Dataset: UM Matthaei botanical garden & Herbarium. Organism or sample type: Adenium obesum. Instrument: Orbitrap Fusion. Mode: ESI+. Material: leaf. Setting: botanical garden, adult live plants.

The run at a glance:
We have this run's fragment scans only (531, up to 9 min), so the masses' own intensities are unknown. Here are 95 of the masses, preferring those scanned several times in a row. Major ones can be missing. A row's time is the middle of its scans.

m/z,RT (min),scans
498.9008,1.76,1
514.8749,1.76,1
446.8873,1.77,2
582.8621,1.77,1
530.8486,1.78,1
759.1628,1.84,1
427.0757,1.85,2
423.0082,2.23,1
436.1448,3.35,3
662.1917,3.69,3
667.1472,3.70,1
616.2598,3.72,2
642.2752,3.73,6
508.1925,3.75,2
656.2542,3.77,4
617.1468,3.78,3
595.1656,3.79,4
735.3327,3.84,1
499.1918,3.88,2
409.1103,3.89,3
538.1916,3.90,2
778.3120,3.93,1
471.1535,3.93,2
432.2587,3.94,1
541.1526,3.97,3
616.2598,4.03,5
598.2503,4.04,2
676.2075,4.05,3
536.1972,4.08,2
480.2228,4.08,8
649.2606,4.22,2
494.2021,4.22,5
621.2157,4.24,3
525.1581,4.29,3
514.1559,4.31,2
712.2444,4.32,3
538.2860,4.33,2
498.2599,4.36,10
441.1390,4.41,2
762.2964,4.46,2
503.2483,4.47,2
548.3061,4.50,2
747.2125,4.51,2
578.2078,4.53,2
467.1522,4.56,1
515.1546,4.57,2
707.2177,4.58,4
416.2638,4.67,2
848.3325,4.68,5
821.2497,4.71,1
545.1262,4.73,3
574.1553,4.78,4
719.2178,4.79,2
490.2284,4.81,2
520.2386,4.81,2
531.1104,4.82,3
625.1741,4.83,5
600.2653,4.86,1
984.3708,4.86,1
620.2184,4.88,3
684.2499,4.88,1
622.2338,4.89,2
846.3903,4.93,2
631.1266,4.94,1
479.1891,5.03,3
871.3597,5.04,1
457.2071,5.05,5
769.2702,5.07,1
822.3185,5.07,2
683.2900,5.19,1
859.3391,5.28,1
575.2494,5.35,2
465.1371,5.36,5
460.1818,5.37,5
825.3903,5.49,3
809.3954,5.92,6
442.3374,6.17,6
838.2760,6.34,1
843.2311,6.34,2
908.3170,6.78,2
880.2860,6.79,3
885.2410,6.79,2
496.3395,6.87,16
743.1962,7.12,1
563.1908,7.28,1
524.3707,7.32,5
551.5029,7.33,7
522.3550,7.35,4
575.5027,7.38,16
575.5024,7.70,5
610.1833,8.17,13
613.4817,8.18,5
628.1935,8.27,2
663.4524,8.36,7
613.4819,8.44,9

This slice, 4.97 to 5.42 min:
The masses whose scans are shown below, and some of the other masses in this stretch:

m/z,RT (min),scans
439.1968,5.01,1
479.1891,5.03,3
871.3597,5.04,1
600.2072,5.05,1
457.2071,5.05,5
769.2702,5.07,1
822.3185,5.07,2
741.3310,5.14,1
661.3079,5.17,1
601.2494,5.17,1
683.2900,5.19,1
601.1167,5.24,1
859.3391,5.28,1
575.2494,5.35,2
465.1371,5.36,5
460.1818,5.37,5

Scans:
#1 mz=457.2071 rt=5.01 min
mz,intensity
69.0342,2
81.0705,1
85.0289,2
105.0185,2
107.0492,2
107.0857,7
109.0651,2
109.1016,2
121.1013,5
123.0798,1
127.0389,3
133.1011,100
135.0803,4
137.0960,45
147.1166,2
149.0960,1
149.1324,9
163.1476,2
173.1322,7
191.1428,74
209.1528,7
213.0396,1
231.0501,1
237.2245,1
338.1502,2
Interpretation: Composition C22H33O10+; not identified further. (p = 1.00). Likely class: Fatty Acyls.
Annotated peaks: m/z 209.1528 C13H21O2+; m/z 191.1428 C13H19O+; m/z 173.1322 C13H17+; m/z 149.1324 C11H17+; m/z 137.0960 C9H13O+; m/z 133.1011 C10H13+; m/z 121.1013 C9H13+; m/z 107.0857 C8H11+

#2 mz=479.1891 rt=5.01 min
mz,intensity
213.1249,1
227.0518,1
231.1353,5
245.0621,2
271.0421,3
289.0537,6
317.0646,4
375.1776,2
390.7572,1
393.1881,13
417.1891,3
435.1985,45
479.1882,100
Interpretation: Likely formula C22H32O10 ([M+Na]+, ion C22H32NaO10+). (p = 0.97).
Annotated peaks: m/z 479.1882 C22H32NaO10+ precursor; m/z 435.1985 C21H32NaO8+ (CO2 lost); m/z 417.1891 C21H30NaO7+ (CH2O3 lost); m/z 393.1881 C19H30NaO7+ (C3H2O3 lost); m/z 317.0646 C14H14NaO7+; m/z 289.0537 C9H14NaO9+; m/z 271.0421 C9H12NaO8+; m/z 231.1353 C13H20NaO2+
Ranked candidates for C22H32O10 [M+Na]+: CC1=CC(=O)CC(C)(C)C1C=CC(C)OC1OC(COC(=O)CC(=O)O)C(O)C(O)C1O (in silico) (16%); something else (84%)

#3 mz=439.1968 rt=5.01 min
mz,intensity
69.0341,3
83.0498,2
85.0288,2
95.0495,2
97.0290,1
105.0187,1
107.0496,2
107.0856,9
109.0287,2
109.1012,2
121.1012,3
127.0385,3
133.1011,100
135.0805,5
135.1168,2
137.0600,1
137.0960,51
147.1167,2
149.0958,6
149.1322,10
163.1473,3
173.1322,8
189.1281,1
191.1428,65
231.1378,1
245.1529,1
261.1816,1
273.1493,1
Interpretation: Composition C22H31O9+; not identified further. (p = 0.94).
Annotated peaks: m/z 191.1428 C13H19O+; m/z 173.1322 C13H17+; m/z 149.1322 C11H17+; m/z 149.0958 C10H13O+; m/z 137.0960 C9H13O+; m/z 135.0805 C9H11O+; m/z 133.1011 C10H13+; m/z 107.0856 C8H11+

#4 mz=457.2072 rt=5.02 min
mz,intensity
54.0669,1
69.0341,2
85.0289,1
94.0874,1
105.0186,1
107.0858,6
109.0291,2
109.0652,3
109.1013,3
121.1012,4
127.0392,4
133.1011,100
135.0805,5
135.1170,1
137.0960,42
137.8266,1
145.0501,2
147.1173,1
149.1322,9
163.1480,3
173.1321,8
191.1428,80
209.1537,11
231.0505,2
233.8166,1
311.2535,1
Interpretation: Appears at about the same time as scan 2, and together they fit one molecule, C22H32O10, as [M+Na]+ there and [M+H]+ here. That would make the ion C22H33O10+.
Annotated peaks: m/z 209.1537 C13H21O2+; m/z 191.1428 C13H19O+; m/z 173.1321 C13H17+; m/z 149.1322 C11H17+; m/z 137.0960 C9H13O+; m/z 135.0805 C9H11O+; m/z 133.1011 C10H13+; m/z 107.0858 C8H11+

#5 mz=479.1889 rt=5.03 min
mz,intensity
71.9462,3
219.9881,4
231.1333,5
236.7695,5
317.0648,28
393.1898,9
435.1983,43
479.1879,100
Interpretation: Likely formula C22H32O10 ([M+Na]+, ion C22H32NaO10+). (p = 0.97).
Annotated peaks: m/z 479.1879 C22H32NaO10+ precursor; m/z 435.1983 C21H32NaO8+ (CO2 lost); m/z 393.1898 C19H30NaO7+ (C3H2O3 lost); m/z 317.0648 C14H14NaO7+
Ranked candidates for C22H32O10 [M+Na]+: CC1=CC(=O)CC(C)(C)C1C=CC(C)OC1OC(COC(=O)CC(=O)O)C(O)C(O)C1O (in silico) (16%); something else (84%)

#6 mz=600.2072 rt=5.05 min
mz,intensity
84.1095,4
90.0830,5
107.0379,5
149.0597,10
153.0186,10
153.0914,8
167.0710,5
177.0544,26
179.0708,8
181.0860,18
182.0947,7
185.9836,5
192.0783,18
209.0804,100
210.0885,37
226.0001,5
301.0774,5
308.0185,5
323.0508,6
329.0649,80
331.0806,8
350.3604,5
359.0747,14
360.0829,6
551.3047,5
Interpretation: Likely formula C30H30O12 ([M+NH4]+, ion C30H34NO12+). (p = 0.90).
Annotated peaks: m/z 359.0747 C18H15O8+; m/z 331.0806 C17H15O7+; m/z 329.0649 C17H13O7+; m/z 301.0774 C9H17O11+; m/z 210.0885 C11H14O4+•; m/z 209.0804 C11H13O4+; m/z 192.0783 C11H12O3+•; m/z 181.0860 C10H13O3+; m/z 179.0708 C10H11O3+; m/z 177.0544 C10H9O3+; m/z 167.0710 C9H11O3+; m/z 153.0914 C9H13O2+; m/z 153.0186 C7H5O4+; m/z 149.0597 C9H9O2+
Ranked candidates for C30H30O12 [M+NH4]+: COc1cc(C(OC)C(COC(C)=O)Oc2c(OC)cc(-c3cc(=O)c4c(O)cc(O)cc4o3)cc2OC)ccc1O (11%); something else (89%)

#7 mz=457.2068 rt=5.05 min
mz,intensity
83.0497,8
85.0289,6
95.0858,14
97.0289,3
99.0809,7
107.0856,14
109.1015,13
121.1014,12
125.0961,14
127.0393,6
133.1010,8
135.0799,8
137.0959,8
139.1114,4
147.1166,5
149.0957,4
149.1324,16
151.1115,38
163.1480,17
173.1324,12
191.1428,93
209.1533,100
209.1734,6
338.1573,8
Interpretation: Appears at about the same time as scan 2, and the two masses fit one molecule, C22H32O10, as [M+Na]+ there and [M+H]+ here. So this ion is probably C22H33O10+.
Annotated peaks: m/z 209.1533 C13H21O2+; m/z 191.1428 C13H19O+; m/z 173.1324 C13H17+; m/z 163.1480 C12H19+; m/z 151.1115 C10H15O+; m/z 149.1324 C11H17+; m/z 149.0957 C10H13O+; m/z 147.1166 C11H15+; m/z 139.1114 C9H15O+; m/z 137.0959 C9H13O+; m/z 135.0799 C9H11O+; m/z 133.1010 C10H13+; m/z 127.0393 C6H7O3+; m/z 125.0961 C8H13O+; m/z 121.1014 C9H13+; m/z 109.1015 C8H13+; m/z 107.0856 C8H11+; m/z 99.0809 C6H11O+; m/z 95.0858 C7H11+; m/z 85.0289 C4H5O2+; m/z 83.0497 C5H7O+
Ranked candidates for C22H32O10 [M+H]+: CC1=CC(=O)CC(C)(C)C1C=CC(C)OC1OC(COC(=O)CC(=O)O)C(O)C(O)C1O (in silico) (14%); something else (86%)

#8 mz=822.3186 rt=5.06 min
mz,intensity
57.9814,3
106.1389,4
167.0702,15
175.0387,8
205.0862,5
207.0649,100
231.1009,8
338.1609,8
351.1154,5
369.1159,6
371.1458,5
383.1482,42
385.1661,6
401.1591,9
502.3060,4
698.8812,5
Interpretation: Likely formula C39H48O18 ([M+NH4]+, ion C39H52NO18+). (p = 0.93). Likely class: Lignan glycosides.
Annotated peaks: m/z 401.1591 C22H25O7+; m/z 385.1661 C22H25O6+; m/z 383.1482 C22H23O6+; m/z 338.1609 C17H24NO6+; m/z 231.1009 C14H15O3+; m/z 207.0649 C11H11O4+; m/z 205.0862 C12H13O3+; m/z 175.0387 C10H7O3+; m/z 167.0702 C9H11O3+

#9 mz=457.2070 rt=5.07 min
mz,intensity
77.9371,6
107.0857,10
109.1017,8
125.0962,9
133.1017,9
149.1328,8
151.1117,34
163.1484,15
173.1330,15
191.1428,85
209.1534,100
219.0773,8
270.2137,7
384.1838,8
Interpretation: Elutes with scan 2, and the two masses fit one molecule, C22H32O10, as [M+Na]+ there and [M+H]+ here. So this ion is probably C22H33O10+.
Annotated peaks: m/z 209.1534 C13H21O2+; m/z 191.1428 C13H19O+; m/z 173.1330 C13H17+; m/z 163.1484 C12H19+; m/z 151.1117 C10H15O+; m/z 149.1328 C11H17+; m/z 133.1017 C10H13+; m/z 125.0962 C8H13O+; m/z 109.1017 C8H13+; m/z 107.0857 C8H11+
Ranked candidates for C22H32O10 [M+H]+: CC1=CC(=O)CC(C)(C)C1C=CC(C)OC1OC(COC(=O)CC(=O)O)C(O)C(O)C1O (in silico) (14%); something else (86%)

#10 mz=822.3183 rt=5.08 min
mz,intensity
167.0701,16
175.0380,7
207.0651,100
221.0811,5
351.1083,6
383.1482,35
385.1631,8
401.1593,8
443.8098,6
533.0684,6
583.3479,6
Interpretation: Likely formula C39H48O18 ([M+NH4]+, ion C39H52NO18+). (p = 0.94). Likely class: Lignan glycosides.
Annotated peaks: m/z 401.1593 C22H25O7+; m/z 385.1631 C22H25O6+; m/z 383.1482 C22H23O6+; m/z 351.1083 C17H19O8+; m/z 221.0811 C12H13O4+; m/z 207.0651 C11H11O4+; m/z 167.0701 C9H11O3+

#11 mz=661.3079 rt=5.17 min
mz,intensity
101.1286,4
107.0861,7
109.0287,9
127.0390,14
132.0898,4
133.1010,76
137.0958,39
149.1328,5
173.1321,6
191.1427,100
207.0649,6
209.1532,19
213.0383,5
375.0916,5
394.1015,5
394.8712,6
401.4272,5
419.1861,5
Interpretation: Ion formula probably C31H49O15+. (p = 0.76).
Annotated peaks: m/z 375.0916 C15H19O11+; m/z 209.1532 C13H21O2+; m/z 207.0649 C11H11O4+; m/z 191.1427 C13H19O+; m/z 173.1321 C13H17+; m/z 149.1328 C11H17+; m/z 137.0958 C9H13O+; m/z 133.1010 C10H13+; m/z 127.0390 C6H7O3+; m/z 109.0287 C6H5O2+; m/z 107.0861 C8H11+

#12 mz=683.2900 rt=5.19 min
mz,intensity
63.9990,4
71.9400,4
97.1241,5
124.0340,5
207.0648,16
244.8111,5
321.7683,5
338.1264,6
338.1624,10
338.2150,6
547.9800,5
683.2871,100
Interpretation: Ion formula probably C31H48NaO15+. Another ion of the same compound would help confirm this.

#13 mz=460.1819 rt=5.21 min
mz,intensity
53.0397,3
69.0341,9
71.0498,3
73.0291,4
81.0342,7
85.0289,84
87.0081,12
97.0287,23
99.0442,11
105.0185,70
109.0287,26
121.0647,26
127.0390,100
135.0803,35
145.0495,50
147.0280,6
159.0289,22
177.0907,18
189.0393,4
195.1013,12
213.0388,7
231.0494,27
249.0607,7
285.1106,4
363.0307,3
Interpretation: Likely formula C20H26O11 ([M+NH4]+, ion C20H30NO11+). (p = 0.97).
Annotated peaks: m/z 249.0607 C9H13O8+; m/z 231.0494 C9H11O7+; m/z 213.0388 C9H9O6+; m/z 195.1013 C11H15O3+; m/z 189.0393 C7H9O6+; m/z 177.0907 C11H13O2+; m/z 159.0289 C6H7O5+; m/z 147.0280 C5H7O5+; m/z 145.0495 C6H9O4+; m/z 135.0803 C9H11O+; m/z 127.0390 C6H7O3+; m/z 121.0647 C8H9O+; m/z 109.0287 C6H5O2+; m/z 105.0185 C3H5O4+; m/z 99.0442 C5H7O2+; m/z 97.0287 C5H5O2+; m/z 87.0081 C3H3O3+; m/z 85.0289 C4H5O2+; m/z 81.0342 C5H5O+; m/z 69.0341 C4H5O+

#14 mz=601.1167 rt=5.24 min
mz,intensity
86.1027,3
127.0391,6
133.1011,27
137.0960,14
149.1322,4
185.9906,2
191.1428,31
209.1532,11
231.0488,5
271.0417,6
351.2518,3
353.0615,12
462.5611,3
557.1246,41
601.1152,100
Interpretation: Ion formula probably C26H26NaO15+. (p = 0.67).
Annotated peaks: m/z 601.1152 C26H26NaO15+ precursor; m/z 557.1246 C25H26NaO13+ (CO2 lost); m/z 271.0417 C9H12NaO8+; m/z 231.0488 C7H12NaO7+; m/z 191.1428 C13H19O+; m/z 149.1322 C11H17+; m/z 137.0960 C9H13O+; m/z 133.1011 C10H13+; m/z 127.0391 C6H7O3+

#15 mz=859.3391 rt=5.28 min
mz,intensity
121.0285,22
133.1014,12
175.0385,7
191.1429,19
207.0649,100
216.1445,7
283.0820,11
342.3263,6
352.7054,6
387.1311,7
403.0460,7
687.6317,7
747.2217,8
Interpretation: Ion formula probably C42H52N4NaO14+. Another ion of the same compound would help confirm this. (p = 0.68).
Annotated peaks: m/z 191.1429 C13H19O+; m/z 175.0385 C10H7O3+; m/z 133.1014 C10H13+; m/z 121.0285 C7H5O2+

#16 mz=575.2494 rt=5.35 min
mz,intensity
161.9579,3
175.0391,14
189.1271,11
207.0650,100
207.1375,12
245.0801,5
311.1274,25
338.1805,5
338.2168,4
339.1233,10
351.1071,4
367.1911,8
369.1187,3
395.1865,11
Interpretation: Ion formula probably C30H39O11+. (p = 0.73).
Annotated peaks: m/z 395.1865 C24H27O5+; m/z 367.1911 C23H27O4+; m/z 351.1071 C17H19O8+; m/z 339.1233 C20H19O5+; m/z 311.1274 C19H19O4+; m/z 245.0801 C14H13O4+; m/z 207.1375 C13H19O2+; m/z 207.0650 C11H11O4+; m/z 189.1271 C13H17O+; m/z 175.0391 C10H7O3+

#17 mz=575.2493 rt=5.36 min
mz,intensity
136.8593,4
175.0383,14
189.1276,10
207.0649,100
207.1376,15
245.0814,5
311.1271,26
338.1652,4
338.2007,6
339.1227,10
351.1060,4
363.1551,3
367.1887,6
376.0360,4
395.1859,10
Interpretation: Ion formula probably C30H39O11+. (p = 0.73).
Annotated peaks: m/z 395.1859 C24H27O5+; m/z 339.1227 C20H19O5+; m/z 311.1271 C19H19O4+; m/z 245.0814 C14H13O4+; m/z 207.1376 C13H19O2+; m/z 207.0649 C11H11O4+; m/z 189.1276 C13H17O+; m/z 175.0383 C10H7O3+

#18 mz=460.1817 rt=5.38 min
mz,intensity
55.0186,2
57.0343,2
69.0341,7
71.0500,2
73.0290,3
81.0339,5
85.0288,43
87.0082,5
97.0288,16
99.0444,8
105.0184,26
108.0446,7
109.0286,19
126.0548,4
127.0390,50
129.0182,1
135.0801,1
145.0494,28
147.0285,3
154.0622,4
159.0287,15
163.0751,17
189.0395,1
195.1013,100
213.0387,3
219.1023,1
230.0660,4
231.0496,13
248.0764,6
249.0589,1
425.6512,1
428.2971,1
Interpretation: Likely formula C20H26O11 ([M+NH4]+, ion C20H30NO11+). (p = 0.99).
Annotated peaks: m/z 248.0764 C9H14NO7+; m/z 231.0496 C9H11O7+; m/z 230.0660 C9H12NO6+; m/z 195.1013 C11H15O3+; m/z 163.0751 C10H11O2+; m/z 159.0287 C6H7O5+; m/z 145.0494 C6H9O4+; m/z 127.0390 C6H7O3+; m/z 109.0286 C6H5O2+; m/z 105.0184 C3H5O4+; m/z 99.0444 C5H7O2+; m/z 97.0288 C5H5O2+; m/z 87.0082 C3H3O3+; m/z 85.0288 C4H5O2+; m/z 81.0339 C5H5O+; m/z 69.0341 C4H5O+
Ranked candidates for C20H26O11 [M+NH4]+: C=CCc1cc(OC)c(OC2OC(COC(=O)CC(=O)O)C(O)C(O)C2O)c(OC)c1 (in silico) (11%); something else (89%)

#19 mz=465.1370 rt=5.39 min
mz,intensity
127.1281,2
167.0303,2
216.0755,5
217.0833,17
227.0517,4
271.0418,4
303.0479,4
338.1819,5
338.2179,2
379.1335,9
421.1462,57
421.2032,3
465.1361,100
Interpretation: Comes out with scan 13, and the two masses fit one molecule, C20H26O11, as [M+NH4]+ there and [M+Na]+ here. So this ion is probably C20H26NaO11+.
Annotated peaks: m/z 465.1361 C20H26NaO11+ precursor; m/z 421.1462 C19H26NaO9+ (CO2 lost); m/z 303.0479 C13H12NaO7+; m/z 271.0418 C9H12NaO8+; m/z 227.0517 C8H12NaO6+; m/z 217.0833 C11H14NaO3+
Ranked candidates for C20H26O11 [M+Na]+: CC=Cc1cc(OC)c(OC2OC(COC(=O)CC(=O)O)C(O)C(O)C2O)c(OC)c1 (in silico) (18%); something else (82%)

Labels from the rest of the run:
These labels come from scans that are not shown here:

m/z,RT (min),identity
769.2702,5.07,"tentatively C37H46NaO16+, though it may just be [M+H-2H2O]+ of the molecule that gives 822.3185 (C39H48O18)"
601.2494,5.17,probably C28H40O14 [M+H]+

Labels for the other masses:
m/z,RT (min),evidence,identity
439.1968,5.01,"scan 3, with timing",probably [M+H-H2O]+ of the molecule that gives 457.2071 (C22H32O10)
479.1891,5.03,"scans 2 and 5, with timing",probably [M+Na]+ of the molecule that gives 457.2071 (C22H32O10)
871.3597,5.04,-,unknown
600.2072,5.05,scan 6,probably C30H30O12 [M+NH4]+
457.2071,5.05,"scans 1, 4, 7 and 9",probably C22H32O10 [M+H]+
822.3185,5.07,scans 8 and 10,probably C39H48O18 [M+NH4]+
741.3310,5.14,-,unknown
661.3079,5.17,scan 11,tentatively C31H49O15+
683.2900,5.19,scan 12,tentatively C31H48NaO15+
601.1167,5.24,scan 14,tentatively C26H26NaO15+
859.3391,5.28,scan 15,tentatively C42H52N4NaO14+
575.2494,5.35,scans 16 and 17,tentatively C30H39O11+
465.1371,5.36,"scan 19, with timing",probably [M+Na]+ of the molecule that gives 460.1818 (C20H26O11)
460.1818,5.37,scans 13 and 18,probably C20H26O11 [M+NH4]+

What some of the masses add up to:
- At 5.05 min, 3 masses probably come from one molecule, C22H32O10: 457.2071 [M+H]+, 479.1891 [M+Na]+ and 439.1968 [M+H-H2O]+.
- At 5.37 min, 2 masses probably come from one molecule, C20H26O11: 460.1818 [M+NH4]+ and 465.1371 [M+Na]+.